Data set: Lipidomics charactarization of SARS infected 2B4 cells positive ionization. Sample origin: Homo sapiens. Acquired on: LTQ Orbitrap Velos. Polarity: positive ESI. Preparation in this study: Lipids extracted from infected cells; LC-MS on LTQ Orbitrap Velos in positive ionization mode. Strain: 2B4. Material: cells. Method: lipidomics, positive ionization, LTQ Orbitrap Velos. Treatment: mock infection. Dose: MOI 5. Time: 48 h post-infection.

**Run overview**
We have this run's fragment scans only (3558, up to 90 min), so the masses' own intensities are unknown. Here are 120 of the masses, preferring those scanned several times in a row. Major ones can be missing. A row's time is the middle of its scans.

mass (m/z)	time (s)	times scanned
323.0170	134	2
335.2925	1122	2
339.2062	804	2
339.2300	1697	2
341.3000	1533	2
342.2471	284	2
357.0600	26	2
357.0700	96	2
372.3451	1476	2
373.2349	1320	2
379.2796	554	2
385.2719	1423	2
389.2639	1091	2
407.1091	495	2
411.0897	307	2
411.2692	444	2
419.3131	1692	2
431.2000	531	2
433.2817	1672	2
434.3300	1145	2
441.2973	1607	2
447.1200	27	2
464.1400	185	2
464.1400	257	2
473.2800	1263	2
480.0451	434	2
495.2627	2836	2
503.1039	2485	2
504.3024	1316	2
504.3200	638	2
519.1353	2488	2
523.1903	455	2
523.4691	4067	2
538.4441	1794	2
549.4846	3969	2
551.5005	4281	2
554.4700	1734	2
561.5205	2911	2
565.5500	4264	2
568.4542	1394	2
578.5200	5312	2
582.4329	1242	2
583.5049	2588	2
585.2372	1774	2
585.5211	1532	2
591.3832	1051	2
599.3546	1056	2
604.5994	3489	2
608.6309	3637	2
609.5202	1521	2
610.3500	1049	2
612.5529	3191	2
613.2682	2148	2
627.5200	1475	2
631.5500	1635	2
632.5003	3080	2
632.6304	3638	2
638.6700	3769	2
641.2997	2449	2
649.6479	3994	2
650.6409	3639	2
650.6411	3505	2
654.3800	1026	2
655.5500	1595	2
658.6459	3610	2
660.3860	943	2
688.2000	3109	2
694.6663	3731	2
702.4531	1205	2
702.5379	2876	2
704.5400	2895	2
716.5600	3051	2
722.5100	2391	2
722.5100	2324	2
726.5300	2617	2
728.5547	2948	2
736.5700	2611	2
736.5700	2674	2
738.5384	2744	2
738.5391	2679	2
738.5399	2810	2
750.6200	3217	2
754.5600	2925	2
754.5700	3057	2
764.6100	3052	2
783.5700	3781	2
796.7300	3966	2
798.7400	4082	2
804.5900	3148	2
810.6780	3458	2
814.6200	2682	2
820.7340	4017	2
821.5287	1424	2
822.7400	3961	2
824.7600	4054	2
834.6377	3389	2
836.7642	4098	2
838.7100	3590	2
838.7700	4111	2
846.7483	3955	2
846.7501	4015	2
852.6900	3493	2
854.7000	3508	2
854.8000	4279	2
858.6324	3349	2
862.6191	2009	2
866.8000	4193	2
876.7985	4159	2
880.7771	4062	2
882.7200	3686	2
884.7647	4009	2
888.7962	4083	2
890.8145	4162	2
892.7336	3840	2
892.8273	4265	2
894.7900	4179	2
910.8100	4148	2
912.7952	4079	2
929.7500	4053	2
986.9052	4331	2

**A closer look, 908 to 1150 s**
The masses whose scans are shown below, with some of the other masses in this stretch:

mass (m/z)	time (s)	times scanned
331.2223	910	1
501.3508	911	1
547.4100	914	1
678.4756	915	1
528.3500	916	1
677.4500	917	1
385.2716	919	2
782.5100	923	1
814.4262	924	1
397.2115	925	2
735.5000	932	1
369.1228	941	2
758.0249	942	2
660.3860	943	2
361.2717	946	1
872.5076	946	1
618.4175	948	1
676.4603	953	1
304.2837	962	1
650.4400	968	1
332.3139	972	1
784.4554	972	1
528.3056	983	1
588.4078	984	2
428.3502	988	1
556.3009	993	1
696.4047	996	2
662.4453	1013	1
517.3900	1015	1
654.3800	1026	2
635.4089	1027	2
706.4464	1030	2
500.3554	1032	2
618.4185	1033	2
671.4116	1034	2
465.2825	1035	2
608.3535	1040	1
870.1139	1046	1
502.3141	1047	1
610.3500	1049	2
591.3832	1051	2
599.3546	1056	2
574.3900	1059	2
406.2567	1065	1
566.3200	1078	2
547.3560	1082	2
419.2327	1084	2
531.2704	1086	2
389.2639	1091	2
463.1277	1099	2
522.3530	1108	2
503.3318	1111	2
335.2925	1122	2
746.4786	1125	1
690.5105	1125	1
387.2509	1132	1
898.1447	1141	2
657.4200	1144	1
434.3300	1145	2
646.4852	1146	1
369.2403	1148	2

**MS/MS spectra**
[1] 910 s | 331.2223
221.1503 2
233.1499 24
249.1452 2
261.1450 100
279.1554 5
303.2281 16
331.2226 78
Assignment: Neutral losses: CO to 303.2281. Tentative formulas, best first: C19H32NaO3+ 0.47.

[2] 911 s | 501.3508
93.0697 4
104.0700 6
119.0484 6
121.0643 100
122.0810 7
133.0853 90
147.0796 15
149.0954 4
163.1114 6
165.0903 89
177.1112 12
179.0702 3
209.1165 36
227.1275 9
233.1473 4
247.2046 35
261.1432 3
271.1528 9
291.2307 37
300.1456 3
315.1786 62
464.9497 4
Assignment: Tentative formulas, best first: C26H49N2O7+ 0.62. Under C26H49N2O7+: assigned product ions: 315.1786 C16H27O6+, 291.2307 C19H31O2+, 271.1528 C14H23O5+, 247.2046 C17H27O+, 227.1275 C12H19O4+, 209.1165 C12H17O3+, 165.0903 C10H13O2+, 163.1114 C11H15O+, 147.0796 C10H11O+, 122.0810 C4H12NO3+, 121.0643 C8H9O+, 119.0484 C8H7O+, 104.0700 C4H10NO2+.

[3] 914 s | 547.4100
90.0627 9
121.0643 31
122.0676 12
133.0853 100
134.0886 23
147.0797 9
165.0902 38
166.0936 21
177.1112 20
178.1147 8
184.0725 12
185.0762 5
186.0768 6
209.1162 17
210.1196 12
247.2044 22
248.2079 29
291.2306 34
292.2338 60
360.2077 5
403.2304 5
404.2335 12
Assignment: By mass alone: 133.0853 C6H13O3+, 121.0643 C8H9O+. Commonly read as 133.0853 (polyethylene glycol unit), though other structures fit.

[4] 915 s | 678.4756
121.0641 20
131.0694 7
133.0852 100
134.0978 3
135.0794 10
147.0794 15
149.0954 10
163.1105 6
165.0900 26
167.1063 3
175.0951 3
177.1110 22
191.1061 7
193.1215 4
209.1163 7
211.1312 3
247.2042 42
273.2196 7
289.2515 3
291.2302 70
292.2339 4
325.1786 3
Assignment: [M+NH4]+ of C35H64O11; a weak lead is CCCCCCCCCc1ccc(OCCOCCOCCOCCOCCOCCOCCOCCOCCOCCO)cc1 or something close to it. Class: Phenol ethers.
Assigned peaks:
- 121.0641 = C8H9O+
- 131.0694 = C6H11O3+
- 133.0852 = C6H13O3+
- 135.0794 = C9H11O+
- 147.0794 = C10H11O+
- 149.0954 = C10H13O+
- 163.1105 = C11H15O+
- 165.0900 = C10H13O2+
- 177.1110 = C8H17O4+
- 191.1061 = C12H15O2+
- 209.1163 = C12H17O3+
- 247.2042 = C17H27O+
- 273.2196 = C19H29O+
- 291.2302 = C19H31O2+
Possible structures for C35H64O11 [M+NH4]+ (probability):
- CCCCCCCCCc1ccc(OCCOCCOCCOCCOCCOCCOCCOCCOCCOCCO)cc1: 0.34
- CC(C)CC(C)CC(C)c1ccc(OCCOCCOCCOCCOCCOCCOCCOCCOCCOCCO)cc1: 0.06
- CCC(C)CCC(CC)c1ccc(OCCOCCOCCOCCOCCOCCOCCOCCOCCOCCO)cc1: 0.06
- CCCCCCC(C)(C)c1ccc(OCCOCCOCCOCCOCCOCCOCCOCCOCCOCCO)cc1: 0.04
- CC(C)CCCCCCc1ccc(OCCOCCOCCOCCOCCOCCOCCOCCOCCOCCO)cc1: 0.03
- not listed: 0.47

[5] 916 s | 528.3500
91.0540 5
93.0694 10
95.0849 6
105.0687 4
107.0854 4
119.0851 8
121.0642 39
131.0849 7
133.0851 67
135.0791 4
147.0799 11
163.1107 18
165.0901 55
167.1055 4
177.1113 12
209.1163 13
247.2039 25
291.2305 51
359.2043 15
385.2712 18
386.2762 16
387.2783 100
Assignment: By mass alone: 163.1107 C11H15O+, 133.0851 C6H13O3+, 131.0849 C10H11+, 121.0642 C8H9O+, 119.0851 C9H11+, 95.0849 C7H11+, 93.0694 C7H9+, 91.0540 C7H7+. Commonly read as 133.0851 (polyethylene glycol unit), though other structures fit.

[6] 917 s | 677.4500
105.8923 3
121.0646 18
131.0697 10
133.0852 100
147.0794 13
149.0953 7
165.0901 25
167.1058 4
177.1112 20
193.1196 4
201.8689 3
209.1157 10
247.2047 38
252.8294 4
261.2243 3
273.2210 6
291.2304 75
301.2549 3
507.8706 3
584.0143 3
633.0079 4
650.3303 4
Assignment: By mass alone: 149.0953 C10H13O+, 133.0852 C6H13O3+, 131.0697 C6H11O3+, 121.0646 C8H9O+. Commonly read as 133.0852 (polyethylene glycol unit), though other structures fit.

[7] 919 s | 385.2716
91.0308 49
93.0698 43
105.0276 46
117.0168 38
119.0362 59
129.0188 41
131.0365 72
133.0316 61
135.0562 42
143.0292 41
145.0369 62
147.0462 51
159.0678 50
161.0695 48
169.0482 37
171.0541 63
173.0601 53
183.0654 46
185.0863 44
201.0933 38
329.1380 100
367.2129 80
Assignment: Ion formula probably C25H37O3+. A better scan would help confirm this. Some main peaks are unassigned, so the spectrum may be mixed.

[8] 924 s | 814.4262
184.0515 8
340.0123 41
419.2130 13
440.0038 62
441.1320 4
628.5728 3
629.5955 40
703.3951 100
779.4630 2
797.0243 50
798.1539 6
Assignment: Composition C51H60NO8+; not identified further. A better scan would help confirm this.

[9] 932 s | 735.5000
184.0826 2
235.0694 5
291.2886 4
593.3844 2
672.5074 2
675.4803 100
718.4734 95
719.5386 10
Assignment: Neutral losses: NH3 to 718.4734, C2H4O2 to 675.4803.

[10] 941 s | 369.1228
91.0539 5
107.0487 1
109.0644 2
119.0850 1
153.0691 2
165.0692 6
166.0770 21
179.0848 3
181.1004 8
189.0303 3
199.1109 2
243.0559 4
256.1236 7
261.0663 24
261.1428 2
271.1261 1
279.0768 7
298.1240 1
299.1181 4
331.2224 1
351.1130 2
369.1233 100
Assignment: Likely formula C21H21O4P ([M+H]+, ion C21H22O4P+). Class: Organic phosphoric acids and derivatives.
Assigned peaks:
- 91.0539 = C7H7+
- 107.0487 = C7H7O+
- 109.0644 = C7H9O+
- 119.0850 = C9H11+
- 153.0691 = C12H9+
- 165.0692 = C13H9+
- 166.0770 = C13H10+•
- 179.0848 = C14H11+ loss of C7H11O4P
- 181.1004 = C14H13+ loss of C7H9O4P
- 189.0303 = C7H10O4P+ loss of C14H12
- 199.1109 = C14H15O+ loss of C7H7O3P
- 256.1236 = C20H16+•
- 261.0663 = C14H14O3P+ loss of C7H8O
- 279.0768 = C14H16O4P+ loss of C7H6
- 351.1130 = C21H20O3P+ loss of H2O
- 369.1233 = C21H22O4P+ (precursor)
Possible structures for C21H21O4P [M+H]+ (probability):
- Tri-o-tolyl phosphate, Cc1ccccc1OP(=O)(Oc1ccccc1C)Oc1ccccc1C: 0.21
- Tris(4-methylphenyl) phosphate, Cc1ccc(OP(=O)(Oc2ccc(C)cc2)Oc2ccc(C)cc2)cc1: 0.15
- Tri-m-Tolyl Phosphate, Cc1cccc(OP(=O)(Oc2cccc(C)c2)Oc2cccc(C)c2)c1: 0.11
- Cc1ccc(OP(=O)(Oc2cccc(C)c2)Oc2cccc(C)c2)cc1: 0.03
- not listed: 0.50

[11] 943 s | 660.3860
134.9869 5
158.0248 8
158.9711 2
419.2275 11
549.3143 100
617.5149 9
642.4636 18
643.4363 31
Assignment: Composition C40H54NO7+; not identified further. A better scan would help confirm this. Some main peaks are unassigned, so the spectrum may be mixed.

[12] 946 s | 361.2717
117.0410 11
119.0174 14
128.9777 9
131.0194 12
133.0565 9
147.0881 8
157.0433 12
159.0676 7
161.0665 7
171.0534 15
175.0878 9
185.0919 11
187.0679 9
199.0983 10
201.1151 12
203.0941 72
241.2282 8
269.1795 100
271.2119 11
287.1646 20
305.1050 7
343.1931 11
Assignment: Ion formula probably C23H37O3+. Some main peaks are unassigned, so the spectrum may be mixed.

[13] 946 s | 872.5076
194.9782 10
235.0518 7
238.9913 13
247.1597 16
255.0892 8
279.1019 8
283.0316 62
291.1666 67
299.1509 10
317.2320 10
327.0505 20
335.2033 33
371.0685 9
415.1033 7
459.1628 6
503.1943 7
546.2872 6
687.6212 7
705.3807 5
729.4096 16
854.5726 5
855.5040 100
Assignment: Ion formula probably C48H74NO13+. A better scan would help confirm this.

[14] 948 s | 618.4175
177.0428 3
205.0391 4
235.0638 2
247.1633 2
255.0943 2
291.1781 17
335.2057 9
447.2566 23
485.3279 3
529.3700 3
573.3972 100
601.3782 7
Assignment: [M+NH4]+ of C32H56O10; best candidate, uncertain: CCCCCCCCCc1ccc(OCCOCCOCCOCCOCCOCCOCCOCCC(=O)O)cc1. A better scan would help confirm this.
Assigned peaks:
- 291.1781 = C14H27O6+
- 335.2057 = C16H31O7+
- 447.2566 = C22H39O9+ loss of C10H21NO
- 573.3972 = C31H57O9+ loss of CH3NO
Possible structures for C32H56O10 [M+NH4]+ (probability):
- CCCCCCCCCc1ccc(OCCOCCOCCOCCOCCOCCOCCOCCC(=O)O)cc1: 0.55
- not listed: 0.45

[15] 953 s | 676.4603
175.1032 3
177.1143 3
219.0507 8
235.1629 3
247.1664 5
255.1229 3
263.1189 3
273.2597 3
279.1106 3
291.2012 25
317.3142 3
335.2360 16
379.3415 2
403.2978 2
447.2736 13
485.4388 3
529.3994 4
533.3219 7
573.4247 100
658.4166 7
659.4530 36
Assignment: Composition C35H66NO11+; not identified further. A better scan would help confirm this.

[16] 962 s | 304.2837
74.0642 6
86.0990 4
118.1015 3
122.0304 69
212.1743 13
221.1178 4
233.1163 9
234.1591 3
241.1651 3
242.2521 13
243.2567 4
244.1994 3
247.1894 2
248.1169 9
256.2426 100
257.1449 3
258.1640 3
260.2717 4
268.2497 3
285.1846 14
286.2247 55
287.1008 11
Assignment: Ion formula probably C17H38NO3+. A better scan would help confirm this. Some main peaks are unassigned, so the spectrum may be mixed.

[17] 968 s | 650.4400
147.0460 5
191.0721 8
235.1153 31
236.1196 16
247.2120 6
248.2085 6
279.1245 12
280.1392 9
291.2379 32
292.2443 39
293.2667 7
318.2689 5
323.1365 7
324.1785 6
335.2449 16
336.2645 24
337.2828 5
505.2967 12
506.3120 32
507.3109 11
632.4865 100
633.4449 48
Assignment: Ion formula probably C40H60NO6+. A better scan would help confirm this.

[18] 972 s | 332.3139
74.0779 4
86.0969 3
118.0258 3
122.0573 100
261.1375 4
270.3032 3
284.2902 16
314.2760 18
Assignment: Composition C19H42NO3+; not identified further. A better scan would help confirm this. Some main peaks are unassigned, so the spectrum may be mixed.

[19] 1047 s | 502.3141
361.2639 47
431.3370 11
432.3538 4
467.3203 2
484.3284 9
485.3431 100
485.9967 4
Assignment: Ion formula probably C29H44NO6+. The call may need more than this one scan. Some main peaks are unassigned, so the spectrum may be mixed.

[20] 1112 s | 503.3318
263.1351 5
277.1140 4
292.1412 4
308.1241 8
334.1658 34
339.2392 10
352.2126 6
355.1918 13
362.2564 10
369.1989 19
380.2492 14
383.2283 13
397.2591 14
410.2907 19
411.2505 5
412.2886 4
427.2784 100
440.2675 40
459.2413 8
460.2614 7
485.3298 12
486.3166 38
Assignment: Ion formula probably C28H48NaO6+. Some main peaks are unassigned, so the spectrum may be mixed.

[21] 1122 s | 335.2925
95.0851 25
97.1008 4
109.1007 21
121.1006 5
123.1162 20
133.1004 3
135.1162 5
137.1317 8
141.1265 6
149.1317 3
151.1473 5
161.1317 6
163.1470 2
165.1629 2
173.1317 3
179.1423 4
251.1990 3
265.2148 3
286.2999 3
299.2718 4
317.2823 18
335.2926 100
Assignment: Likely formula C22H38O2 ([M+H]+, ion C22H39O2+). Class: Fatty Acyls.
Assigned peaks:
- 95.0851 = C7H11+
- 97.1008 = C7H13+
- 109.1007 = C8H13+
- 121.1006 = C9H13+
- 123.1162 = C9H15+
- 133.1004 = C10H13+
- 135.1162 = C10H15+
- 137.1317 = C10H17+ loss of C12H22O2
- 141.1265 = C9H17O+ loss of C13H22O
- 149.1317 = C11H17+ loss of C11H22O2
- 151.1473 = C11H19+ loss of C11H20O2
- 161.1317 = C12H17+ loss of C10H22O2
- 163.1470 = C12H19+ loss of C10H20O2
- 165.1629 = C12H21+ loss of C10H18O2
- 173.1317 = C13H17+
- 179.1423 = C12H19O+ loss of C10H20O
- 251.1990 = C16H27O2+ loss of C6H12
- 265.2148 = C17H29O2+ loss of C5H10
- 299.2718 = C22H35+ loss of 2 H2O
- 317.2823 = C22H37O+ loss of H2O
- 335.2926 = C22H39O2+ (precursor)

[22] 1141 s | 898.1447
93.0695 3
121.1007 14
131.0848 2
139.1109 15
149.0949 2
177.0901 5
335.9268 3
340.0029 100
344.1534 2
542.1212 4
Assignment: By mass alone: 139.1109 C9H15O+, 121.1007 C9H13+.

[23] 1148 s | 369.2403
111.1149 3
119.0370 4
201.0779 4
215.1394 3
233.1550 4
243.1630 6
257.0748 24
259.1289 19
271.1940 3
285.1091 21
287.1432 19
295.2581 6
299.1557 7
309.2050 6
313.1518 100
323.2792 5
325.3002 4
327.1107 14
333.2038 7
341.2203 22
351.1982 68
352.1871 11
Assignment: Composition C24H33O3+; not identified further. A better scan would help confirm this. Some main peaks are unassigned, so the spectrum may be mixed.

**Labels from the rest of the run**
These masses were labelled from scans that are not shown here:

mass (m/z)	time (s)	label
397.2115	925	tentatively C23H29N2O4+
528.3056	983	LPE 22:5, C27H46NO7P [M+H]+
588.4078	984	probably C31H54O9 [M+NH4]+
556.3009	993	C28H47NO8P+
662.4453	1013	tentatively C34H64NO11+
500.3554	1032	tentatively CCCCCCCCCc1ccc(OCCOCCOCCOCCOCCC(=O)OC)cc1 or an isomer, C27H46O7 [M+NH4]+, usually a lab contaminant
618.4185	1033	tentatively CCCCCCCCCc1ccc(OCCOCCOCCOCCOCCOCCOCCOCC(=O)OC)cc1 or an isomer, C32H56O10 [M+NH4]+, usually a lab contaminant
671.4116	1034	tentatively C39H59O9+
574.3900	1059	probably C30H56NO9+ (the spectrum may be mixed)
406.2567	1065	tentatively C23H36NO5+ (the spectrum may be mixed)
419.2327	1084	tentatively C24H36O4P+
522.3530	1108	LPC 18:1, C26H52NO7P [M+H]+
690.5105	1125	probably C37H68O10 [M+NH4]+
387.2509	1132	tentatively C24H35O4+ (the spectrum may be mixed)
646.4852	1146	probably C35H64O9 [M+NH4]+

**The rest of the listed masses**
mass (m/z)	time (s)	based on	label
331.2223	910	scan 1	unlabelled
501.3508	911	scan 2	unlabelled
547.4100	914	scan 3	unlabelled
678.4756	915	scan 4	tentatively CCCCCCCCCc1ccc(OCCOCCOCCOCCOCCOCCOCCOCCOCCOCCO)cc1 or an isomer, C35H64O11 [M+NH4]+, usually a lab contaminant
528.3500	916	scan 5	unlabelled
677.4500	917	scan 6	unlabelled
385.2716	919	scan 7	tentatively C25H37O3+ (the spectrum may be mixed)
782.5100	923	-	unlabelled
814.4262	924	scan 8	probably C51H60NO8+
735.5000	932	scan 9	unlabelled
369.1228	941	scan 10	probably C21H21O4P [M+H]+
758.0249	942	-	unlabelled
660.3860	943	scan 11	probably C40H54NO7+ (the spectrum may be mixed)
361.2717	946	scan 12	tentatively C23H37O3+ (the spectrum may be mixed)
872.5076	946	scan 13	tentatively C48H74NO13+, in a PEG-type series, so probably a contaminant
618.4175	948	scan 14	tentatively CCCCCCCCCc1ccc(OCCOCCOCCOCCOCCOCCOCCOCCC(=O)O)cc1, C32H56O10 [M+NH4]+, usually a lab contaminant
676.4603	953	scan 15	probably C35H66NO11+
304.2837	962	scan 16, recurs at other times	tentatively C17H38NO3+ (the spectrum may be mixed) (perhaps background, or a peak's tail)
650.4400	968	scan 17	tentatively C40H60NO6+
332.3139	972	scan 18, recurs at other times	probably C19H42NO3+ (the spectrum may be mixed) (perhaps background, or a peak's tail)
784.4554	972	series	probably a PEG-type polymer or detergent, one of a series with steps of C2H4O
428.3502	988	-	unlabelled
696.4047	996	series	probably a PEG-type polymer or detergent, one of a series with steps of C2H4O
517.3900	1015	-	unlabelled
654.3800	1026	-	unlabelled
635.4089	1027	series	probably a PEG-type polymer or detergent, one of a series with steps of C2H4O
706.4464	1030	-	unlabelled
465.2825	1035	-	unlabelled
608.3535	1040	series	probably a PEG-type polymer or detergent, one of a series with steps of C2H4O
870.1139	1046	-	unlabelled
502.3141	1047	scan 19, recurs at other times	tentatively C29H44NO6+ (the spectrum may be mixed) (perhaps background, or a peak's tail)
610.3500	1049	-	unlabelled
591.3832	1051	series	probably a PEG-type polymer or detergent, one of a series with steps of C2H4O
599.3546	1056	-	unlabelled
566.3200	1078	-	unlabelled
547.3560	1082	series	probably a PEG-type polymer or detergent, one of a series with steps of C2H4O
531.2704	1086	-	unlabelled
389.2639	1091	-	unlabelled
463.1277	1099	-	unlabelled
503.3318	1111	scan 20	tentatively C28H48NaO6+ (the spectrum may be mixed)
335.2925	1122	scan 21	probably C22H38O2 [M+H]+
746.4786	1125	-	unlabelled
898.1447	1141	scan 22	unlabelled
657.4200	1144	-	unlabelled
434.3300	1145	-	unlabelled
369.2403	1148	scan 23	probably C24H33O3+ (the spectrum may be mixed)